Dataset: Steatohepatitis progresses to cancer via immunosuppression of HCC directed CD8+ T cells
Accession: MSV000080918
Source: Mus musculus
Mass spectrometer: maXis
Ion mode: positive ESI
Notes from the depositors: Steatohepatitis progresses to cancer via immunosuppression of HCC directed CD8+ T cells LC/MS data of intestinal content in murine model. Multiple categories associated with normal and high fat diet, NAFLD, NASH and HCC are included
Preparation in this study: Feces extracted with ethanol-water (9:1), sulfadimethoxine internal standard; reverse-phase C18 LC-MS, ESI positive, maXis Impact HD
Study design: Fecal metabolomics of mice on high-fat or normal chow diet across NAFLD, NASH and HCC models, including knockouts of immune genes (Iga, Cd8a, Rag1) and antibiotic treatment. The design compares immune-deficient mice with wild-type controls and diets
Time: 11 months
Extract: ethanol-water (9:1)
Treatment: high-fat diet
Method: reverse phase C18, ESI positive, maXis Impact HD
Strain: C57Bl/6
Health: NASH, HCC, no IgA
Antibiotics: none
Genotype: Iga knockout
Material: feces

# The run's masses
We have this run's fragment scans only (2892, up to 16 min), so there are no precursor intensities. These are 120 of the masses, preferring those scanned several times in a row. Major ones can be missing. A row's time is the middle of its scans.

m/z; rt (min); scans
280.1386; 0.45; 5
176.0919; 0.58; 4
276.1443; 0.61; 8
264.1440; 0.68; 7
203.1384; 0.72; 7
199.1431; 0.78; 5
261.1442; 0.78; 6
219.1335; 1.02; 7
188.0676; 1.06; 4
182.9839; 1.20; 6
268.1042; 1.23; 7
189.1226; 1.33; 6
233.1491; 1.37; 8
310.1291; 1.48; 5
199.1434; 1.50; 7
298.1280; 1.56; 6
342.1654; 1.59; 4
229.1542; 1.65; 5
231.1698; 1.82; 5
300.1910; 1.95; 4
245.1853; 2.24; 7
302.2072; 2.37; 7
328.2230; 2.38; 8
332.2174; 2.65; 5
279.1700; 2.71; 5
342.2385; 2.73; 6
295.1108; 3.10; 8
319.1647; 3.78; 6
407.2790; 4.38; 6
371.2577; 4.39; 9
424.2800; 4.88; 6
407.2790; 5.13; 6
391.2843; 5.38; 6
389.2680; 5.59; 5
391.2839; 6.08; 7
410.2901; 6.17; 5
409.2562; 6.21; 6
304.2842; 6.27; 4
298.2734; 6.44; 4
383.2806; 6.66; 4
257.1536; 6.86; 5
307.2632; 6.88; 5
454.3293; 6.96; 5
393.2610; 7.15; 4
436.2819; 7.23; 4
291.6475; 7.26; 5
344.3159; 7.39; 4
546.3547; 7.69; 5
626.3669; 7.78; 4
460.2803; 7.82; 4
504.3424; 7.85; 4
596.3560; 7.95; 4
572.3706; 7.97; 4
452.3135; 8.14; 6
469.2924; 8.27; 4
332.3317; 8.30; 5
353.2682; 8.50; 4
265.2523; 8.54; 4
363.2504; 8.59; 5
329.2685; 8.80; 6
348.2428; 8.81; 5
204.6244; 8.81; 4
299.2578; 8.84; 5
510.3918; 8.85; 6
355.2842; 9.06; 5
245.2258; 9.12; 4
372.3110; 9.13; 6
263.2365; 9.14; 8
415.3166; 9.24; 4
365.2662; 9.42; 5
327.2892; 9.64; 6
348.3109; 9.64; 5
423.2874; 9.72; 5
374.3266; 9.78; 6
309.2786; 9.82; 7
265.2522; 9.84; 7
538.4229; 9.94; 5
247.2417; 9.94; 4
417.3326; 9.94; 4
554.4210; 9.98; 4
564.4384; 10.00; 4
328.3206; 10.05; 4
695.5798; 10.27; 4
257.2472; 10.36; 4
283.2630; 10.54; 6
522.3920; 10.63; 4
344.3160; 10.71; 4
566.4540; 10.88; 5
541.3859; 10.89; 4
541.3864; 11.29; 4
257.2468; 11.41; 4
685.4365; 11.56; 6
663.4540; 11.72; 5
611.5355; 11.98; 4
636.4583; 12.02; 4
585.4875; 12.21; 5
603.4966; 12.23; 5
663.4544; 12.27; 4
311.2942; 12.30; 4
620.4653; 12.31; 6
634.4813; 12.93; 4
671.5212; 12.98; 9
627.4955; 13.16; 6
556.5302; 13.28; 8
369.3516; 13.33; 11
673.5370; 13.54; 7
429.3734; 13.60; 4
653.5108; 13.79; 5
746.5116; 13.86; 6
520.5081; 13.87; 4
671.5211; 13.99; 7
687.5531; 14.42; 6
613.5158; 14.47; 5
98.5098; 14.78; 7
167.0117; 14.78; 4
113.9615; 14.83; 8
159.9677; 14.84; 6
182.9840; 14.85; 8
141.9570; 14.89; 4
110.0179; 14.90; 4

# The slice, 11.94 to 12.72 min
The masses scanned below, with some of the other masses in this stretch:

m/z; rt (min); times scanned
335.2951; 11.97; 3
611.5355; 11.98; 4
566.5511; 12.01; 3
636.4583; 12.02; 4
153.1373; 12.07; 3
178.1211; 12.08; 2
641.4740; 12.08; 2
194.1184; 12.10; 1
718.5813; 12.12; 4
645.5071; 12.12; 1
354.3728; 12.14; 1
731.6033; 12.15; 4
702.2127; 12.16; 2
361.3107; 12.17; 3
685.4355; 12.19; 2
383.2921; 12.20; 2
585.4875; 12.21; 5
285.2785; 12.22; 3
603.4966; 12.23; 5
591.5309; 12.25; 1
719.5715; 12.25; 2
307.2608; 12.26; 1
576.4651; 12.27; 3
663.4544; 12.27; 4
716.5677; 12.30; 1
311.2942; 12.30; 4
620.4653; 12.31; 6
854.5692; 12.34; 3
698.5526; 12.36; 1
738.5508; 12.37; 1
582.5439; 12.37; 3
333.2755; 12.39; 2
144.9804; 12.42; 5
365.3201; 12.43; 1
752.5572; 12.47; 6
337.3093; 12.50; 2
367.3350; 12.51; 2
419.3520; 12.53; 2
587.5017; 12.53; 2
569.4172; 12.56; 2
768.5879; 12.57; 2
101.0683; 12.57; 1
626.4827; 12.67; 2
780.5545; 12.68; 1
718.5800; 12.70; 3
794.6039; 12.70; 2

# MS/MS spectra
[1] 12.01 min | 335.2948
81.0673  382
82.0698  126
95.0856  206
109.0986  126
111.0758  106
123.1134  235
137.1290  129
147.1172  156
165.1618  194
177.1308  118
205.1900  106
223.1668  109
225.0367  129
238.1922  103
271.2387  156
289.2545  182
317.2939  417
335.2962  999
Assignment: Small ions: 95.0856 C7H11+.

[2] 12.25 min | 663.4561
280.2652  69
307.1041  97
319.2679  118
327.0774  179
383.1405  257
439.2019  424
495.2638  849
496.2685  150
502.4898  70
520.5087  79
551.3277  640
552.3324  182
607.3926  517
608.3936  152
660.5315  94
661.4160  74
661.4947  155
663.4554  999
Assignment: Mass differences fit C4H8 to 607.3926.

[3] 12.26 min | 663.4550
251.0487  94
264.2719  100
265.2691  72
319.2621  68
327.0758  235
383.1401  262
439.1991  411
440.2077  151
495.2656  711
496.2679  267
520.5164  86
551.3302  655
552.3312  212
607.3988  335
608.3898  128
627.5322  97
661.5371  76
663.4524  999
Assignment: The ion is C42H64O4P+. This scan alone may not settle the call.

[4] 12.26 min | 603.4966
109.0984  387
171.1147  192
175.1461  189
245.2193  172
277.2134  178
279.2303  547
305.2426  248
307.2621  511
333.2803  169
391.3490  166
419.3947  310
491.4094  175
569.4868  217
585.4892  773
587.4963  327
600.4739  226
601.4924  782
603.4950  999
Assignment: Tentative composition C38H67O5+.

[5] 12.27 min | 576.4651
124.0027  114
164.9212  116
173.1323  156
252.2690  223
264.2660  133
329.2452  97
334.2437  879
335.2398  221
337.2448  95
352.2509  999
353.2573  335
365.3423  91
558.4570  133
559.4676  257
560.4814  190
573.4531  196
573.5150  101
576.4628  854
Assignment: Tentatively Sulfobacin B, CC(C)CCCCCCCCCCCC(=O)NC(CS(=O)(=O)O)C(O)CCCCCCCCCCCC(C)C or a related isomer (C32H65NO5S, [M+H]+).

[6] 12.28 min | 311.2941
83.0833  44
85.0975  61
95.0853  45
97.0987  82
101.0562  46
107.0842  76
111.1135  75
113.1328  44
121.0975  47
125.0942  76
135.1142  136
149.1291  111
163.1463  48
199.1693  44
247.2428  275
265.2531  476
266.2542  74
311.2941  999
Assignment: The ion is C20H39O2+. This scan alone may not settle the call.

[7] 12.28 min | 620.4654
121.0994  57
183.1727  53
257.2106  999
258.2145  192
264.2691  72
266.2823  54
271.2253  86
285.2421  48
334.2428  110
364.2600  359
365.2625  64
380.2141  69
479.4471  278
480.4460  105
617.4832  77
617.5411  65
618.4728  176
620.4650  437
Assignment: Ion C33H67NO7P+, likely [M+H]+ of C33H66NO7P; structure open. (p = 0.82). Likely class: Glycerophospholipids. This scan alone may not settle the call.
Peak formulas, by exact mass:
620.4650 C33H67NO7P+ (precursor)
364.2600 C18H39NO4P+
285.2421 C17H33O3+
271.2253 C16H31O3+
266.2823 C18H36N+
257.2106 C15H29O3+
183.1727 C12H23O+

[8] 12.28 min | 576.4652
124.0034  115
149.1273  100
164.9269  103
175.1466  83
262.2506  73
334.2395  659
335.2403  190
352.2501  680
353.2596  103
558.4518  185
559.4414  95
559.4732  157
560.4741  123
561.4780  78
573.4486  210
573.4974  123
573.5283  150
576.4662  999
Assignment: Mass differences fit H2O to 558.4518. Small ions: 149.1273 C6H17N2O2+.

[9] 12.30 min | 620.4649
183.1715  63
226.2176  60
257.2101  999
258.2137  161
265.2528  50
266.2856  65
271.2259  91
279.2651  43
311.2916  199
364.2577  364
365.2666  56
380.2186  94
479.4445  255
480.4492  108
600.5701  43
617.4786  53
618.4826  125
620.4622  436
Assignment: A weak lead: PE O-28:1, C33H66NO7P, [M+H]+. (p = 0.54).
Peak formulas, by exact mass:
620.4622 C33H67NO7P+ (precursor)
479.4445 C31H59O3+ (C2H8NO4P lost)
380.2186 C17H35NO6P+
364.2577 C18H39NO4P+
311.2916 C20H39O2+
271.2259 C16H31O3+
257.2101 C15H29O3+

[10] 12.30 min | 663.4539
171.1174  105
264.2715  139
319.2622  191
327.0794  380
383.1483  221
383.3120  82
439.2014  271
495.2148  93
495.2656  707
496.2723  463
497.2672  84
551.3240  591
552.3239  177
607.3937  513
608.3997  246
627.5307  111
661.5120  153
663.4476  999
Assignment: Tentatively Tris(2,4-di-tert-butylphenyl)phosphate, CC(C)(C)c1ccc(OP(=O)(Oc2ccc(C(C)(C)C)cc2C(C)(C)C)Oc2ccc(C(C)(C)C)cc2C(C)(C)C)c(C(C)(C)C)c1 (C42H63O4P, [M+H]+).

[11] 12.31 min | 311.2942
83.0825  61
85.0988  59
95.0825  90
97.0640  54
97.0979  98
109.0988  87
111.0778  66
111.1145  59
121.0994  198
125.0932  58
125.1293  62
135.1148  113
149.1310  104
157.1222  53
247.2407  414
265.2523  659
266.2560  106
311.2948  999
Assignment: Mass differences fit C2H6O to 265.2523. Small ions: 97.0640 C6H9O+.

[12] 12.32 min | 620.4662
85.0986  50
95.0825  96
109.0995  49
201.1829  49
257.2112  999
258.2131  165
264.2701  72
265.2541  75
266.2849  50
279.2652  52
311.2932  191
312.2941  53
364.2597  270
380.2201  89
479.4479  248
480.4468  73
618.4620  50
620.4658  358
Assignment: Tentative composition C33H67NO7P+. This scan alone may not settle the call.

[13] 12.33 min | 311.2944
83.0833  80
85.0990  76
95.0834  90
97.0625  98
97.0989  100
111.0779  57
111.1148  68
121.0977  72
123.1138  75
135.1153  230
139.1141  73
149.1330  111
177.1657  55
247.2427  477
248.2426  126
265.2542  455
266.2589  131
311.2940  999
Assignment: The ion is C20H39O2+. This scan alone may not settle the call.

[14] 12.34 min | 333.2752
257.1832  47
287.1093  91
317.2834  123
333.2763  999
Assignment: The ion is C20H38NaO2+. This ion alone may not settle the call.

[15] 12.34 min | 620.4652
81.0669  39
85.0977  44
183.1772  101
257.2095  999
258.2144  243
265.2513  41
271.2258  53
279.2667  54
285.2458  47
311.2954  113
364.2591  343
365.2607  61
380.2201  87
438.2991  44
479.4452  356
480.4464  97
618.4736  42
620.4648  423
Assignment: Ion C33H67NO7P+, likely [M+H]+ of C33H66NO7P; structure open. (p = 0.82). Likely class: Glycerophospholipids. This scan alone may not settle the call.
Peak formulas, by exact mass:
620.4648 C33H67NO7P+ (precursor)
479.4452 C31H59O3+ (C2H8NO4P lost)
364.2591 C18H39NO4P+
279.2667 C19H35O+
271.2258 C16H31O3+
265.2513 C18H33O+
257.2095 C15H29O3+

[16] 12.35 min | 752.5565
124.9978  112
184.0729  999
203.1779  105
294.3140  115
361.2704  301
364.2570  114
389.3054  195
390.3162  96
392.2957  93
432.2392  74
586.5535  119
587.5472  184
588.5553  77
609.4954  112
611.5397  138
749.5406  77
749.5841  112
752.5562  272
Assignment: Tentative composition C43H79NO7P+. (p = 0.79). Likely class: Glycerophospholipids.
Peak formulas, by exact mass:
609.4954 C37H70O4P+ (C6H9NO3 lost)
586.5535 C39H72NO2+ (C4H7O5P lost)
389.3054 C28H39N+•
361.2704 C23H37O3+
294.3140 C20H40N+
203.1779 C15H23+
184.0729 C5H15NO4P+

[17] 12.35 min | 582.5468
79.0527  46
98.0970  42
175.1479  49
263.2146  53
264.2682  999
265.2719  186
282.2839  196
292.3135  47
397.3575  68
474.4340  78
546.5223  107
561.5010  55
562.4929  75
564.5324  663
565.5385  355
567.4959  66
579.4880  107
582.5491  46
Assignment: A weak lead: Cer 36:1;O3, C36H71NO4, [M+H]+. This scan alone may not settle the call. (p = 0.70).
Peak formulas, by exact mass:
582.5491 C36H72NO4+ (precursor)
564.5324 C36H70NO3+ (H2O lost)
546.5223 C36H68NO2+ (2 H2O lost)
264.2682 C18H34N+
175.1479 C13H19+

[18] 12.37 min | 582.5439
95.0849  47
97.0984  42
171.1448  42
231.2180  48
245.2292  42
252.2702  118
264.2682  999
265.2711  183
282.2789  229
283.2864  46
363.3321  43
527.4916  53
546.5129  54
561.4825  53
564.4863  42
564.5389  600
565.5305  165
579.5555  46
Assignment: A weak lead: Cer 36:1;O3, C36H71NO4, [M+H]+. This scan alone may not settle the call. (p = 0.60).
Peak formulas, by exact mass:
282.2789 C18H36NO+
264.2682 C18H34N+
95.0849 C7H11+

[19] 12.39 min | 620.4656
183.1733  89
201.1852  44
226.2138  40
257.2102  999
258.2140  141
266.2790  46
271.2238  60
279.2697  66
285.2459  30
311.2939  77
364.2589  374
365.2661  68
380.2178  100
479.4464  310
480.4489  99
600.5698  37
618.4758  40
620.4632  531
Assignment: A weak lead: PE O-28:1, C33H66NO7P, [M+H]+. (p = 0.55).
Peak formulas, by exact mass:
620.4632 C33H67NO7P+ (precursor)
380.2178 C17H35NO6P+
364.2589 C18H39NO4P+
311.2939 C20H39O2+
257.2102 C15H29O3+
183.1733 C12H23O+

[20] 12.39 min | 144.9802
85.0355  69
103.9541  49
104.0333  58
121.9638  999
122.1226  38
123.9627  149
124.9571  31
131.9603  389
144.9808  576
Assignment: Likely inorganic or metal-containing ion. (p = 0.80)

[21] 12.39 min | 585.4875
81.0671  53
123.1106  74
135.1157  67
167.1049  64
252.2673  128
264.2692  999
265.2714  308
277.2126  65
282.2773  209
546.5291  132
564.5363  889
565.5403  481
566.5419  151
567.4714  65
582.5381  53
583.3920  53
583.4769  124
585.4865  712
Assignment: Tentative composition C38H65O4+. This scan alone may not settle the call. Some main peaks are unassigned, so the spectrum may be mixed.

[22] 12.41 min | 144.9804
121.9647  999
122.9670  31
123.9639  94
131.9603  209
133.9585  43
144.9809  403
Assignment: Likely inorganic or metal-containing ion. (p = 0.80)

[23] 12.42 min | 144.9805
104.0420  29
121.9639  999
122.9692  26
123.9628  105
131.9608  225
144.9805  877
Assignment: Likely inorganic or metal-containing ion. (p = 0.80)

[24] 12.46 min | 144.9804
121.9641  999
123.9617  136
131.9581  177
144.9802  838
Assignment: Likely inorganic or metal-containing ion. (p = 0.80)

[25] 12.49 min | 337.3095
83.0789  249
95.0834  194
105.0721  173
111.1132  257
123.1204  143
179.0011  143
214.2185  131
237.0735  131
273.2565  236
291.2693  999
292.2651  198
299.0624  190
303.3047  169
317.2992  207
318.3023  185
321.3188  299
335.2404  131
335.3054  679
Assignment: Tentative composition C22H41O2+. Some main peaks are unassigned, so the spectrum may be mixed.

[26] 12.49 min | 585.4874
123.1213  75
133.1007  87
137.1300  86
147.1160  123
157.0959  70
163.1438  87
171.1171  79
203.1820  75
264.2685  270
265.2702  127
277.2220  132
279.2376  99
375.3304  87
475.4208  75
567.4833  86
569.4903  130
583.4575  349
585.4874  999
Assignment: Tentative composition C38H65O4+.

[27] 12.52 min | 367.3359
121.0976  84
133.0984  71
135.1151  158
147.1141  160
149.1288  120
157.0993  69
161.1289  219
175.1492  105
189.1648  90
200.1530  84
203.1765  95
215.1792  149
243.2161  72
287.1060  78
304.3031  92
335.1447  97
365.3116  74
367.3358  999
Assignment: Tentative composition C27H43+.

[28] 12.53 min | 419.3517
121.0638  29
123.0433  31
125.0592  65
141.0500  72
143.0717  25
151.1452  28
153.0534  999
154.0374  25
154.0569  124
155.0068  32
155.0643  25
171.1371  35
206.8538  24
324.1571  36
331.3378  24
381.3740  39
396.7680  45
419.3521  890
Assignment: Tentative composition C27H47O3+. This scan alone may not settle the call. (p = 0.77).
Peak formulas, by exact mass:
419.3521 C27H47O3+ (precursor)
153.0534 C8H9O3+
125.0592 C7H9O2+

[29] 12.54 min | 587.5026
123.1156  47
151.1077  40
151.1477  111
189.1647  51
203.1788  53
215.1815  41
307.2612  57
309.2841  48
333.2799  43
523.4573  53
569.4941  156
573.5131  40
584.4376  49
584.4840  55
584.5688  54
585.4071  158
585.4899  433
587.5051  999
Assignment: Small ions: 151.1477 C11H19+, 123.1156 C9H15+.

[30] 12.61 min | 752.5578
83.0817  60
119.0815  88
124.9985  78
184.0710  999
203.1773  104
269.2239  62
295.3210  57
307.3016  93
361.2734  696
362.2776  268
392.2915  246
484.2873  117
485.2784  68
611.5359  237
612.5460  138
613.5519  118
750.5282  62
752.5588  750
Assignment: Tentative composition C43H79NO7P+. This scan alone may not settle the call.

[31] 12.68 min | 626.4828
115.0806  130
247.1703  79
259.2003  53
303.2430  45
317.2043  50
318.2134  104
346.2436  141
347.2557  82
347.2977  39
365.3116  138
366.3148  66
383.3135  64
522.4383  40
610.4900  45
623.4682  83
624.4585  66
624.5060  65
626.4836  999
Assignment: Unknown.

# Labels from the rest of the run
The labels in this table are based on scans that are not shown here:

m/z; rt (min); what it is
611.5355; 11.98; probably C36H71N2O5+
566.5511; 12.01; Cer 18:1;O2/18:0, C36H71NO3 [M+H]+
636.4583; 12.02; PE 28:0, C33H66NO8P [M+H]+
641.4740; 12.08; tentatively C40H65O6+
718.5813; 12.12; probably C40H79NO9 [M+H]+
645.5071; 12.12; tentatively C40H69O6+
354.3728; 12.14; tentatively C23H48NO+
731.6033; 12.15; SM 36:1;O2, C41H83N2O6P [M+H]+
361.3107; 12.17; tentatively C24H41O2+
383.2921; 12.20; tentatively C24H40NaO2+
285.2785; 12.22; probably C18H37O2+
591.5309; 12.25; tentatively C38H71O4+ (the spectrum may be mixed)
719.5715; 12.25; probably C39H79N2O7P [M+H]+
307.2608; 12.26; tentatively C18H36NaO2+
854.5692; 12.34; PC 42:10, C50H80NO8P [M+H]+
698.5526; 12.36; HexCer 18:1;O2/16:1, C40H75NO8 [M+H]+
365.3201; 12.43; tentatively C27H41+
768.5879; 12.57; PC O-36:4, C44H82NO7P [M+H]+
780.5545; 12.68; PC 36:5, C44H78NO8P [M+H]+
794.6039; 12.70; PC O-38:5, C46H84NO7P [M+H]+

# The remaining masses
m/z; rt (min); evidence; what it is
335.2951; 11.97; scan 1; no label
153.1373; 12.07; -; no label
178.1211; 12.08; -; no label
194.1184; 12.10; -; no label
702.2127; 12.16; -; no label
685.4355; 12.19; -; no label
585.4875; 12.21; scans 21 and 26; tentatively C38H65O4+ (the spectrum may be mixed)
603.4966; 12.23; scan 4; tentatively C38H67O5+
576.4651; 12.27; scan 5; tentatively Sulfobacin B or an isomer, C32H65NO5S [M+H]+
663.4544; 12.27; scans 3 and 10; tentatively Tris(2,4-di-tert-butylphenyl)phosphate, C42H63O4P [M+H]+, usually a lab contaminant
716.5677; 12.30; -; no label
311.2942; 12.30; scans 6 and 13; probably C20H39O2+
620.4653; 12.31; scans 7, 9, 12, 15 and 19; tentatively PE O-28:1, C33H66NO7P [M+H]+
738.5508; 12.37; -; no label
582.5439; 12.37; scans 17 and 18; tentatively Cer 36:1;O3, C36H71NO4 [M+H]+
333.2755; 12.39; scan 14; probably C20H38NaO2+
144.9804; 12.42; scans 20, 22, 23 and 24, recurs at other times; probably an inorganic or metal-containing ion (perhaps background, or a peak's tail)
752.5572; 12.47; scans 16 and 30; tentatively C43H79NO7P+
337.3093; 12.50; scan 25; tentatively C22H41O2+ (the spectrum may be mixed)
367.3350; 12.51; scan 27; tentatively C27H43+
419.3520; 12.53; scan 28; tentatively C27H47O3+
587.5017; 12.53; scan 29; no label
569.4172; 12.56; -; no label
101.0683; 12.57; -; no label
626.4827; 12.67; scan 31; no label
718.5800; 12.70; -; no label